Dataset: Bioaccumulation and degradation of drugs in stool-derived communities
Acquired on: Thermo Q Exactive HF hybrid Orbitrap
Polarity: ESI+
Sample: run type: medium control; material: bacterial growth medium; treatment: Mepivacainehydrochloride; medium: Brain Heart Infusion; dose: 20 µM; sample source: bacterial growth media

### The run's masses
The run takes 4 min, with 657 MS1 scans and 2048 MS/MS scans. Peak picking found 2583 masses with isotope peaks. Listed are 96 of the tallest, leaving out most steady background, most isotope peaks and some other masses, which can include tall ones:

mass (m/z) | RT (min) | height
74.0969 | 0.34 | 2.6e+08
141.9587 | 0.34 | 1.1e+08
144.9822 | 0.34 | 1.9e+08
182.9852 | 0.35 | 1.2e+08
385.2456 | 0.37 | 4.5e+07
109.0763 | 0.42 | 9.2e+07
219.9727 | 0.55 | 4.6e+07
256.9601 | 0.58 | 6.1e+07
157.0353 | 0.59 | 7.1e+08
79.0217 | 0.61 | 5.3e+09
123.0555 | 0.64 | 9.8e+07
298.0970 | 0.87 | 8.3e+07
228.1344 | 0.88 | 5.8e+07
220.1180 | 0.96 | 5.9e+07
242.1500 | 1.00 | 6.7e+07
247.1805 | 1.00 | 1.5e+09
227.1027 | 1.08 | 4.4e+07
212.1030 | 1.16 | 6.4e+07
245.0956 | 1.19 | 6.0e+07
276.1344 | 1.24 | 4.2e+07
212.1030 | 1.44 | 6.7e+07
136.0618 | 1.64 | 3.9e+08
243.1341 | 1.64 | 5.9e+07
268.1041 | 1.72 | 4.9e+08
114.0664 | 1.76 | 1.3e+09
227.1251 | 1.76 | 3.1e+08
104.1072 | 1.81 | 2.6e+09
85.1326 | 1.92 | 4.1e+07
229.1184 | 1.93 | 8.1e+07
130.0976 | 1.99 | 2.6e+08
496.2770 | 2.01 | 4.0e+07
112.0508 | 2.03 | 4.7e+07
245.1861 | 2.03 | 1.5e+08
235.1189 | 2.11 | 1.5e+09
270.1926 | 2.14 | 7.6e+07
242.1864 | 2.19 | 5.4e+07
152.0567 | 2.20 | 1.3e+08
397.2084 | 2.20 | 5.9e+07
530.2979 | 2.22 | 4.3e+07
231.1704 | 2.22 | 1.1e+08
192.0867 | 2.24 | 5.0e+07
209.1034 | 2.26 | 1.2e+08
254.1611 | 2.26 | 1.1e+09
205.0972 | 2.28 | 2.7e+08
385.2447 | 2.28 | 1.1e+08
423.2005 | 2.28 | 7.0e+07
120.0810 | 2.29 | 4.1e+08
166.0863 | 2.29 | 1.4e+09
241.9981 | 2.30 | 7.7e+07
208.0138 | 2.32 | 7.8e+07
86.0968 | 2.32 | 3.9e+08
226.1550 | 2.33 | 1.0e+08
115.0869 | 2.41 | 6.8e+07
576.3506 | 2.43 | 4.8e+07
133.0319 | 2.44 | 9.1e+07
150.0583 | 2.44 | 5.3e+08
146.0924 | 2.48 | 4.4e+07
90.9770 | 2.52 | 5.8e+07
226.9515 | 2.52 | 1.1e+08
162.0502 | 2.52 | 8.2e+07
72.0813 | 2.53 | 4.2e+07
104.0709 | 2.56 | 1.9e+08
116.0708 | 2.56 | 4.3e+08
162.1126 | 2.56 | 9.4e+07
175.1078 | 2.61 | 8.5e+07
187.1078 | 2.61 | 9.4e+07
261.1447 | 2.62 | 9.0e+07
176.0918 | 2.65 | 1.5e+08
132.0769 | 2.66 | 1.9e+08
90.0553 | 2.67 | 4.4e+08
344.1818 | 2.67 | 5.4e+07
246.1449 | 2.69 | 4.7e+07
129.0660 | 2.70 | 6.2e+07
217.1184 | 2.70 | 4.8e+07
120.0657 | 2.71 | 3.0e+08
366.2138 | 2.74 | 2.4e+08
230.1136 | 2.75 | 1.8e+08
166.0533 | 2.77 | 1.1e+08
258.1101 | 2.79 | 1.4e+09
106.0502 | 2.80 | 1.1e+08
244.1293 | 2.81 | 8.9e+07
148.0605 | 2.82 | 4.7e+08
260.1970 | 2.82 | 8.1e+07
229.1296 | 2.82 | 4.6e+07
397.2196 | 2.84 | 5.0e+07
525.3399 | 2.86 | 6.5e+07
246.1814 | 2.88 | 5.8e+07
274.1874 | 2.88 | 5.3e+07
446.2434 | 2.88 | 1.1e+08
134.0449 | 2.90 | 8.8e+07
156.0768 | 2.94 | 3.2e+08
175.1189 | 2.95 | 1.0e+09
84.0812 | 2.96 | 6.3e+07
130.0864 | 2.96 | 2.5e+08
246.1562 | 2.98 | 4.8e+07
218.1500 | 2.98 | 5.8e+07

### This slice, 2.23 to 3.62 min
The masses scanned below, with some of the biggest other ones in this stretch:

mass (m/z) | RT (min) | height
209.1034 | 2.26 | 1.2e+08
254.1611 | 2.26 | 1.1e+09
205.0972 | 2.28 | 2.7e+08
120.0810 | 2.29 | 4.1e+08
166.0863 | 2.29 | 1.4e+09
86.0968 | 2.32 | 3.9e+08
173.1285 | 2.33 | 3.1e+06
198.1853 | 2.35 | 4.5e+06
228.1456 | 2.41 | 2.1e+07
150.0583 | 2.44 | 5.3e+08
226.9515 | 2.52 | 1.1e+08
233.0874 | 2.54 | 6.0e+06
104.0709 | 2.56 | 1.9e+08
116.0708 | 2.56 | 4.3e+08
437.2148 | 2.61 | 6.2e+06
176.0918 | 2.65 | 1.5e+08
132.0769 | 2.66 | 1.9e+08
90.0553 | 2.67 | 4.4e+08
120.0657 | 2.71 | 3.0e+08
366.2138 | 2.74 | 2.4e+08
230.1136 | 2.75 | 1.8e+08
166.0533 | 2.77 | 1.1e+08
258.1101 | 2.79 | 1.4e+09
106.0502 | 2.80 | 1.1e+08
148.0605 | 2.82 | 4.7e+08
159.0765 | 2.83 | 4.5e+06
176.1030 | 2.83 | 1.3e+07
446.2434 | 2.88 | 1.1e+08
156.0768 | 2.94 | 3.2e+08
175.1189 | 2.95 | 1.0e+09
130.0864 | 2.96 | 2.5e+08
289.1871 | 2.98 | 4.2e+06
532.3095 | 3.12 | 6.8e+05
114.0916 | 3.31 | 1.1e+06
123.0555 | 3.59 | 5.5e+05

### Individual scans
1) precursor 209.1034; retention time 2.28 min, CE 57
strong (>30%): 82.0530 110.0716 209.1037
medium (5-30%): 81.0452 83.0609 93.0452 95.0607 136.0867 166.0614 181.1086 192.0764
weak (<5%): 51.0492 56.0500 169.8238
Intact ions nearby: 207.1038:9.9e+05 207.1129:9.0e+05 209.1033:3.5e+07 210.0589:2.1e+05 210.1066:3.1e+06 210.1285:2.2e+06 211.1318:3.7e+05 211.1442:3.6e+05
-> Ion C9H13N4O2+, likely [M+H]+ of C9H12N4O2; structure open. Likely class: Carboxylic acids and derivatives.
Assigned peaks:
  56.0500: C3H6N+
  81.0452: C4H5N2+
  83.0609: C4H7N2+
  93.0452: C5H5N2+
  95.0607: C5H7N2+
  110.0716: C5H8N3+ (C4H5NO2 lost)
  136.0867: C7H10N3+ (C2H3NO2 lost)
  166.0614: C7H8N3O2+ (C2H5N lost)
  181.1086: C8H13N4O+ (CO lost)
  192.0764: C9H10N3O2+ (NH3 lost)
  209.1037: precursor
Chance of each structure for C9H12N4O2 [M+H]+:
  3-(1H-imidazol-5-ylmethyl)-6-methylpiperazine-2,5-dione, CC1NC(=O)C(Cc2cnc[nH]2)NC1=O (in silico) 0.15
  CC1N=C(C(N)Cc2cnc[nH]2)OC1=O (in silico) 0.03
  something else 0.82

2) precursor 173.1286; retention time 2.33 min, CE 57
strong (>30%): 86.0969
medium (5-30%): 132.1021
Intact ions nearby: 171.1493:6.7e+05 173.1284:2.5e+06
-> Ion formula C8H17N2O2+; adduct and structure open. Likely class: Carboxylic acids and derivatives. May be an in-source fragment.
Assigned peaks:
  86.0969: C5H12N+ (C3H5NO2 lost)
  132.1021: C6H14NO2+ (C2H3N lost)

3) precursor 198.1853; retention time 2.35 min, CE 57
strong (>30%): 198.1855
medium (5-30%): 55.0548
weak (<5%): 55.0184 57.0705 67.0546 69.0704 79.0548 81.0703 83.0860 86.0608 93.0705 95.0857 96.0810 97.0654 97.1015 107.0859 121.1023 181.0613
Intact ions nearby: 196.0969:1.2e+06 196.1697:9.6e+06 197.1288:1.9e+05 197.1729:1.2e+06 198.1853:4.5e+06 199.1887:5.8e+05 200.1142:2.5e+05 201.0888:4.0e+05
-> Ion C12H24NO+, likely [M+H]+ of C12H23NO; structure open.
Assigned peaks:
  55.0184: C3H3O+
  55.0548: C4H7+
  57.0705: C4H9+
  67.0546: C5H7+
  69.0704: C5H9+
  79.0548: C6H7+
  81.0703: C6H9+
  83.0860: C6H11+
  86.0608: C4H8NO+
  93.0705: C7H9+
  95.0857: C7H11+
  96.0810: C6H10N+
  97.0654: C6H9O+
  97.1015: C7H13+
  107.0859: C8H11+
  121.1023: C9H13+
  198.1855: precursor
Chance of each structure for C12H23NO [M+H]+:
  Azacyclotridecan-2-one, O=C1CCCCCCCCCCCN1 0.30
  something else 0.70

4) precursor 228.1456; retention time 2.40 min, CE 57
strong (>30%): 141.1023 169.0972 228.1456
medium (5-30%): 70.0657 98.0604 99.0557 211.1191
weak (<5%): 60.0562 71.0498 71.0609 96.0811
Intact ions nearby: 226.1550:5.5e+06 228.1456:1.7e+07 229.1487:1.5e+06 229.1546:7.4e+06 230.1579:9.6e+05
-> Ion formula C9H18N5O2+; adduct and structure open. Likely class: Carboxylic acids and derivatives.
Assigned peaks:
  70.0657: C4H8N+
  71.0609: C3H7N2+
  96.0811: C6H10N+
  98.0604: C5H8NO+
  99.0557: C4H7N2O+
  141.1023: C7H13N2O+ (C2H5N3O lost)
  169.0972: C8H13N2O2+ (CH5N3 lost)
  211.1191: C9H15N4O2+ (NH3 lost)
  228.1456: precursor

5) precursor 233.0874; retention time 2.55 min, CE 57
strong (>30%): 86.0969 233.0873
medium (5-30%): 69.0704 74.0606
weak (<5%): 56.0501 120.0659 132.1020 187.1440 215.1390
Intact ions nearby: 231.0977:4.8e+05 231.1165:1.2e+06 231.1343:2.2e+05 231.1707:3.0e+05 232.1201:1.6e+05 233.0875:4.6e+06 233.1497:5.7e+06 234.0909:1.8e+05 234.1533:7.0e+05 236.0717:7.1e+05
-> Low-mass fragments fit 74.0606 C3H8NO+. The spectrum may be mixed.

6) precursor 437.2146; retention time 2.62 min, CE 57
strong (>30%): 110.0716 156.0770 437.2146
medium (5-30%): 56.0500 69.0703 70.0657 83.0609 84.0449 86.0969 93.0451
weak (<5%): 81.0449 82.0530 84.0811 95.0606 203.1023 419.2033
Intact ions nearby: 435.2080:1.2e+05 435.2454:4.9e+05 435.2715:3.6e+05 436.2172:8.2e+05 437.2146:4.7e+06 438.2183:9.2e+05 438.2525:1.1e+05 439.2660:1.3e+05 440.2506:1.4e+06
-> Ion formula C19H29N6O6+; adduct and structure open. Likely class: Polypeptides.
Assigned peaks:
  56.0500: C3H6N+
  69.0703: C5H9+
  70.0657: C4H8N+
  83.0609: C4H7N2+
  84.0449: C4H6NO+
  86.0969: C5H12N+
  93.0451: C5H5N2+
  95.0606: C5H7N2+
  110.0716: C5H8N3+
  156.0770: C6H10N3O2+
  203.1023: C8H15N2O4+
  437.2146: precursor

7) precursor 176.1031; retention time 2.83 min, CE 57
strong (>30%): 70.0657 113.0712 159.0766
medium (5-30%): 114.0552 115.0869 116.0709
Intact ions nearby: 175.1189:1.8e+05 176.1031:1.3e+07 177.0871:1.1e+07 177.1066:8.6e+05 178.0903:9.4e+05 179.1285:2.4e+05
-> C6H13N3O3, seen as [M+H]+. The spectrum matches Citrulline, C(CCNC(N)=O)C(N)C(=O)O (MSI level 2). Belongs to Organic acids and derivatives > Carboxylic acids and derivatives.
Assigned peaks:
  70.0657: C4H8N+
  113.0712: C5H9N2O+ (CH5NO2 lost)
  114.0552: C5H8NO2+ (CH6N2O lost)
  115.0869: C5H11N2O+ (CH3NO2 lost)
  116.0709: C5H10NO2+ (*CCCC(N)C(=O)O)
  159.0766: C6H11N2O3+ (NH3 lost)

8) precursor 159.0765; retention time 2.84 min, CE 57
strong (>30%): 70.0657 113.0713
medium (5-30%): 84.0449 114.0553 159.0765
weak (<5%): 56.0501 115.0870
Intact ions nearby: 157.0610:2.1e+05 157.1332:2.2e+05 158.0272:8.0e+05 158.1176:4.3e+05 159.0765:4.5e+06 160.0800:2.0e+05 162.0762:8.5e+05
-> Comes out with scan 7, and together they fit one molecule, C6H13N3O3, as [M+H]+ there and [M+H-NH3]+ here. That would make the ion C6H11N2O3+.
Assigned peaks:
  70.0657: C4H8N+ (C2H3NO3 lost)
  84.0449: C4H6NO+ (C2H5NO2 lost)
  113.0713: C5H9N2O+ (CH2O2 lost)
  114.0553: C5H8NO2+ (CH3NO lost)
  115.0870: C5H11N2O+ (CO2 lost)
  159.0765: precursor

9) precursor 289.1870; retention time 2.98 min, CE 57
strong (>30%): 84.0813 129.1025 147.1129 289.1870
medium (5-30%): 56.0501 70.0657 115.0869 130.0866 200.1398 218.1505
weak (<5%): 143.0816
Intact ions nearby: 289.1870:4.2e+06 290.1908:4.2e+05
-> Ion C12H25N4O4+, likely [M+H]+ of C12H24N4O4; structure open.
Assigned peaks:
  56.0501: C3H6N+
  70.0657: C4H8N+
  84.0813: C5H10N+
  115.0869: C5H11N2O+
  129.1025: C6H13N2O+
  130.0866: C6H12NO2+
  147.1129: C6H15N2O2+
  200.1398: C9H18N3O2+ (C3H7NO2 lost)
  218.1505: C9H20N3O3+ (C3H5NO lost)
  289.1870: precursor
Chance of each structure for C12H24N4O4 [M+H]+:
  alanylalanyllysine, CC(N)C(=O)NC(C)C(=O)NC(CCCCN)C(=O)O 0.42
  something else 0.58

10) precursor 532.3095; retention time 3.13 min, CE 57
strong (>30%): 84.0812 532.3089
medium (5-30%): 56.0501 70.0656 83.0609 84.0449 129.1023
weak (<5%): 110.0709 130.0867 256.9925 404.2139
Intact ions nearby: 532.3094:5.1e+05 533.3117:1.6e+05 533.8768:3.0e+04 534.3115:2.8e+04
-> Low-mass fragments fit 129.1023 C6H13N2O+, 84.0812 C5H10N+, 84.0449 C4H6NO+, 83.0609 C4H7N2+, 70.0656 C4H8N+, 56.0501 C3H6N+.

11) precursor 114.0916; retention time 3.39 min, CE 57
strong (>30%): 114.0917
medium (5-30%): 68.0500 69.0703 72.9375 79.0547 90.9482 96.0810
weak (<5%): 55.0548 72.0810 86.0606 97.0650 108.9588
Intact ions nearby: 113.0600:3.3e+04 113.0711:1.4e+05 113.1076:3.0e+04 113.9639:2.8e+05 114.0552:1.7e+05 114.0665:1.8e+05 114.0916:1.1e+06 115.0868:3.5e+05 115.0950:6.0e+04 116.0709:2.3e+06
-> Ion formula C6H12NO+; adduct and structure open.
Assigned peaks:
  55.0548: C4H7+ (C2H5NO lost)
  68.0500: C4H6N+ (C2H6O lost)
  69.0703: C5H9+ (CH3NO lost)
  72.0810: C4H10N+ (C2H2O lost)
  79.0547: C6H7+ (H2O + NH3 lost)
  86.0606: C4H8NO+ (C2H4 lost)
  96.0810: C6H10N+ (H2O lost)
  97.0650: C6H9O+ (NH3 lost)
  114.0917: precursor

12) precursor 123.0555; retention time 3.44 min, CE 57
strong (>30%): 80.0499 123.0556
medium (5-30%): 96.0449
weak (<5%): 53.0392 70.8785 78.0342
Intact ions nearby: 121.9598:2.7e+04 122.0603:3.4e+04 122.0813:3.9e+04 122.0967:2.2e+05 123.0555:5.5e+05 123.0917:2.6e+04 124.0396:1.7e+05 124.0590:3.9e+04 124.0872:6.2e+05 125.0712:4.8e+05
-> Ion C6H7N2O+, likely [M+H]+ of C6H6N2O; structure open.
Assigned peaks:
  53.0392: C4H5+ (C2H2N2O lost)
  78.0342: C5H4N+ (CH3NO lost)
  80.0499: C5H6N+ (HNCO lost)
  96.0449: C5H6NO+ (HCN lost)
  123.0556: precursor
Chance of each structure for C6H6N2O [M+H]+:
  Nicotinamide, NC(=O)c1cccnc1 0.41
  Isonicotinamide, NC(=O)c1ccncc1 0.08
  something else 0.51

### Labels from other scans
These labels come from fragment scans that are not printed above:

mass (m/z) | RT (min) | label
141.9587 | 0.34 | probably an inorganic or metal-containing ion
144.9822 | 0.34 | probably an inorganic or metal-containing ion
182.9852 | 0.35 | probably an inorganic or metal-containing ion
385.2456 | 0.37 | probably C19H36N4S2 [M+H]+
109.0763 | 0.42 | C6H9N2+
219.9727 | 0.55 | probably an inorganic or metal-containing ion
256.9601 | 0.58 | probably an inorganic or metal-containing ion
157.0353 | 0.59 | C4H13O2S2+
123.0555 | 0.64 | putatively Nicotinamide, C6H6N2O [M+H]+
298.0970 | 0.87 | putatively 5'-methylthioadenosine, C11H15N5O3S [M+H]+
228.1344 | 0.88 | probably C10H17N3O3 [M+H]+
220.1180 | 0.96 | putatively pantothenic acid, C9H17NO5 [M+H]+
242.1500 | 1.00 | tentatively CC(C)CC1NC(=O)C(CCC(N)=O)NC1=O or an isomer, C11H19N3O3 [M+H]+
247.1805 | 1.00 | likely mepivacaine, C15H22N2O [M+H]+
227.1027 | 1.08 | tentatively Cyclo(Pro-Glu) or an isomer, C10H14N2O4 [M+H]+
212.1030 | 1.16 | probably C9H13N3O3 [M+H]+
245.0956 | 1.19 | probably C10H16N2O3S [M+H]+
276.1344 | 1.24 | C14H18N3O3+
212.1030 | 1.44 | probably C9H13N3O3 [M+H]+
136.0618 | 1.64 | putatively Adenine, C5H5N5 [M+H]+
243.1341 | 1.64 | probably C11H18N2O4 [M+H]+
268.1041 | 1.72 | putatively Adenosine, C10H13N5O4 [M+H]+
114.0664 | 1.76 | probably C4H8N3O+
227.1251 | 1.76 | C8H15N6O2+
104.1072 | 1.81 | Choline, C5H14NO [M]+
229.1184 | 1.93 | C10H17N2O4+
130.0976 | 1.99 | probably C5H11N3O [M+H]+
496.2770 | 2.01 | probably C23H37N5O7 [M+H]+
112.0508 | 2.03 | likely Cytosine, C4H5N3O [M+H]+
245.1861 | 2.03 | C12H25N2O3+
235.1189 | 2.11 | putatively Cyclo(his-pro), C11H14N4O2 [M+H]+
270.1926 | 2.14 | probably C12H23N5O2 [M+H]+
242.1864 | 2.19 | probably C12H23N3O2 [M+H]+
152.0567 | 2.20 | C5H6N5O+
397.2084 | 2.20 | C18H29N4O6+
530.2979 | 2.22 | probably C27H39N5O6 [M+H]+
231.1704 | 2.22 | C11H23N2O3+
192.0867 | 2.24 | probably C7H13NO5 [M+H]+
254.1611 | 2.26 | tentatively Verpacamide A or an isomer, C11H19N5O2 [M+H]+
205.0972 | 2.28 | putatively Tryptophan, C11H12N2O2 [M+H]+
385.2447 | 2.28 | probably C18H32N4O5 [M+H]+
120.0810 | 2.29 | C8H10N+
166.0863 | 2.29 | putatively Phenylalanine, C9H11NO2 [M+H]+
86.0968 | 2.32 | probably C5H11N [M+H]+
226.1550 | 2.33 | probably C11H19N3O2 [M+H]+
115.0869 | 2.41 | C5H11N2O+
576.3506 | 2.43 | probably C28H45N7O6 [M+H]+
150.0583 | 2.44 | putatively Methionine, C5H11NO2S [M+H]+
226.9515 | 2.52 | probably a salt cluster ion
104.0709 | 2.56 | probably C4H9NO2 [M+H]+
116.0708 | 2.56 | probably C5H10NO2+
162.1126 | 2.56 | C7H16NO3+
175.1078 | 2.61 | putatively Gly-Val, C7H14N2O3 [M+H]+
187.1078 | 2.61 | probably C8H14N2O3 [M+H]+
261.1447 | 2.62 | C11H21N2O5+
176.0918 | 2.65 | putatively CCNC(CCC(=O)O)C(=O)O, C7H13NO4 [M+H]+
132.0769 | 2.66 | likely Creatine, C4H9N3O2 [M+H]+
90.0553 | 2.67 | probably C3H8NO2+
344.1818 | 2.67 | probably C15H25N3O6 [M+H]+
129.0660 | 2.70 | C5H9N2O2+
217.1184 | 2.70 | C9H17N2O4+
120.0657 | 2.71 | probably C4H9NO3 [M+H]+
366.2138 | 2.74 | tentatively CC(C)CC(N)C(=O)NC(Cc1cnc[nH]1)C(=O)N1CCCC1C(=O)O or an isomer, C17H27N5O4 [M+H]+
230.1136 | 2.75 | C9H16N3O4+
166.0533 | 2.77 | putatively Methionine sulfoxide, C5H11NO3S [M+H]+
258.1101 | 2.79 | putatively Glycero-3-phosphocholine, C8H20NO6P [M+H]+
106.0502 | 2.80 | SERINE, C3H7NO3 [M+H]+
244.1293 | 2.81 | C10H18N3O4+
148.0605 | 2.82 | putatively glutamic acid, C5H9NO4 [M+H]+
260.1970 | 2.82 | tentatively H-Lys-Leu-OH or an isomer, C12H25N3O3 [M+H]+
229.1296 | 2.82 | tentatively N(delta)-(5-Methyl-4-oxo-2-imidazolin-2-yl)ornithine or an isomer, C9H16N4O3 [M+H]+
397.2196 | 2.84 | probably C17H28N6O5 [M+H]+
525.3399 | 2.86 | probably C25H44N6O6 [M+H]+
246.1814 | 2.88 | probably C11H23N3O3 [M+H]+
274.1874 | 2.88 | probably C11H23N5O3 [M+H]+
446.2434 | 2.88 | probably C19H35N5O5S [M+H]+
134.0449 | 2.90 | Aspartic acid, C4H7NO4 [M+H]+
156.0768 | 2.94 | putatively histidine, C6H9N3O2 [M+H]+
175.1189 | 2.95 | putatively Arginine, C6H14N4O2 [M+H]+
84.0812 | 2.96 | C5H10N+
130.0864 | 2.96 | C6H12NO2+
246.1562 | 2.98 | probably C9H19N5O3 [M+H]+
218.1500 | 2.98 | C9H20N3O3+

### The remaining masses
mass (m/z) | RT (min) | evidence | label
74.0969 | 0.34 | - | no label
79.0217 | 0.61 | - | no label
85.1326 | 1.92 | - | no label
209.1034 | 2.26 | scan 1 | probably C9H12N4O2 [M+H]+
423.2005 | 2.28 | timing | probably [M+K]+ of the molecule that gives 385.2447 (C18H32N4O5)
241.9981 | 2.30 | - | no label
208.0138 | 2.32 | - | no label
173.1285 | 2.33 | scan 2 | C8H17N2O2+
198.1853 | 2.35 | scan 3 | probably C12H23NO [M+H]+
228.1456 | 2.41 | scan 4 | C9H18N5O2+
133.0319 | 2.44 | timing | probably [M+H-NH3]+ of the molecule that gives 150.0583 (putatively Methionine)
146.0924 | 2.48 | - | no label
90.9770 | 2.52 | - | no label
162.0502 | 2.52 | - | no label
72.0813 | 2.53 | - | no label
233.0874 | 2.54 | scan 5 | no label
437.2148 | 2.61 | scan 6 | C19H29N6O6+
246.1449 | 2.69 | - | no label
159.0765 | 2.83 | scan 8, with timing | probably [M+H-NH3]+ of the molecule that gives 176.1030 (putatively Citrulline)
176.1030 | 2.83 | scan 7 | putatively Citrulline, C6H13N3O3 [M+H]+
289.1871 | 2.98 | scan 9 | probably C12H24N4O4 [M+H]+
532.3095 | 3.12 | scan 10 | no label
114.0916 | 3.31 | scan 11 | C6H12NO+
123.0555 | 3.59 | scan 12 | probably C6H6N2O [M+H]+

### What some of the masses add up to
- At 2.28 min, 2 masses probably come from one molecule, C18H32N4O5: 385.2447 [M+H]+ and 423.2005 [M+K]+.
- At 2.44 min, 2 masses probably come from one molecule, putatively Methionine (C5H11NO2S): 150.0583 [M+H]+ and 133.0319 [M+H-NH3]+.
- At 2.83 min, 2 masses probably come from one molecule, putatively Citrulline (C6H13N3O3): 176.1030 [M+H]+ and 159.0765 [M+H-NH3]+.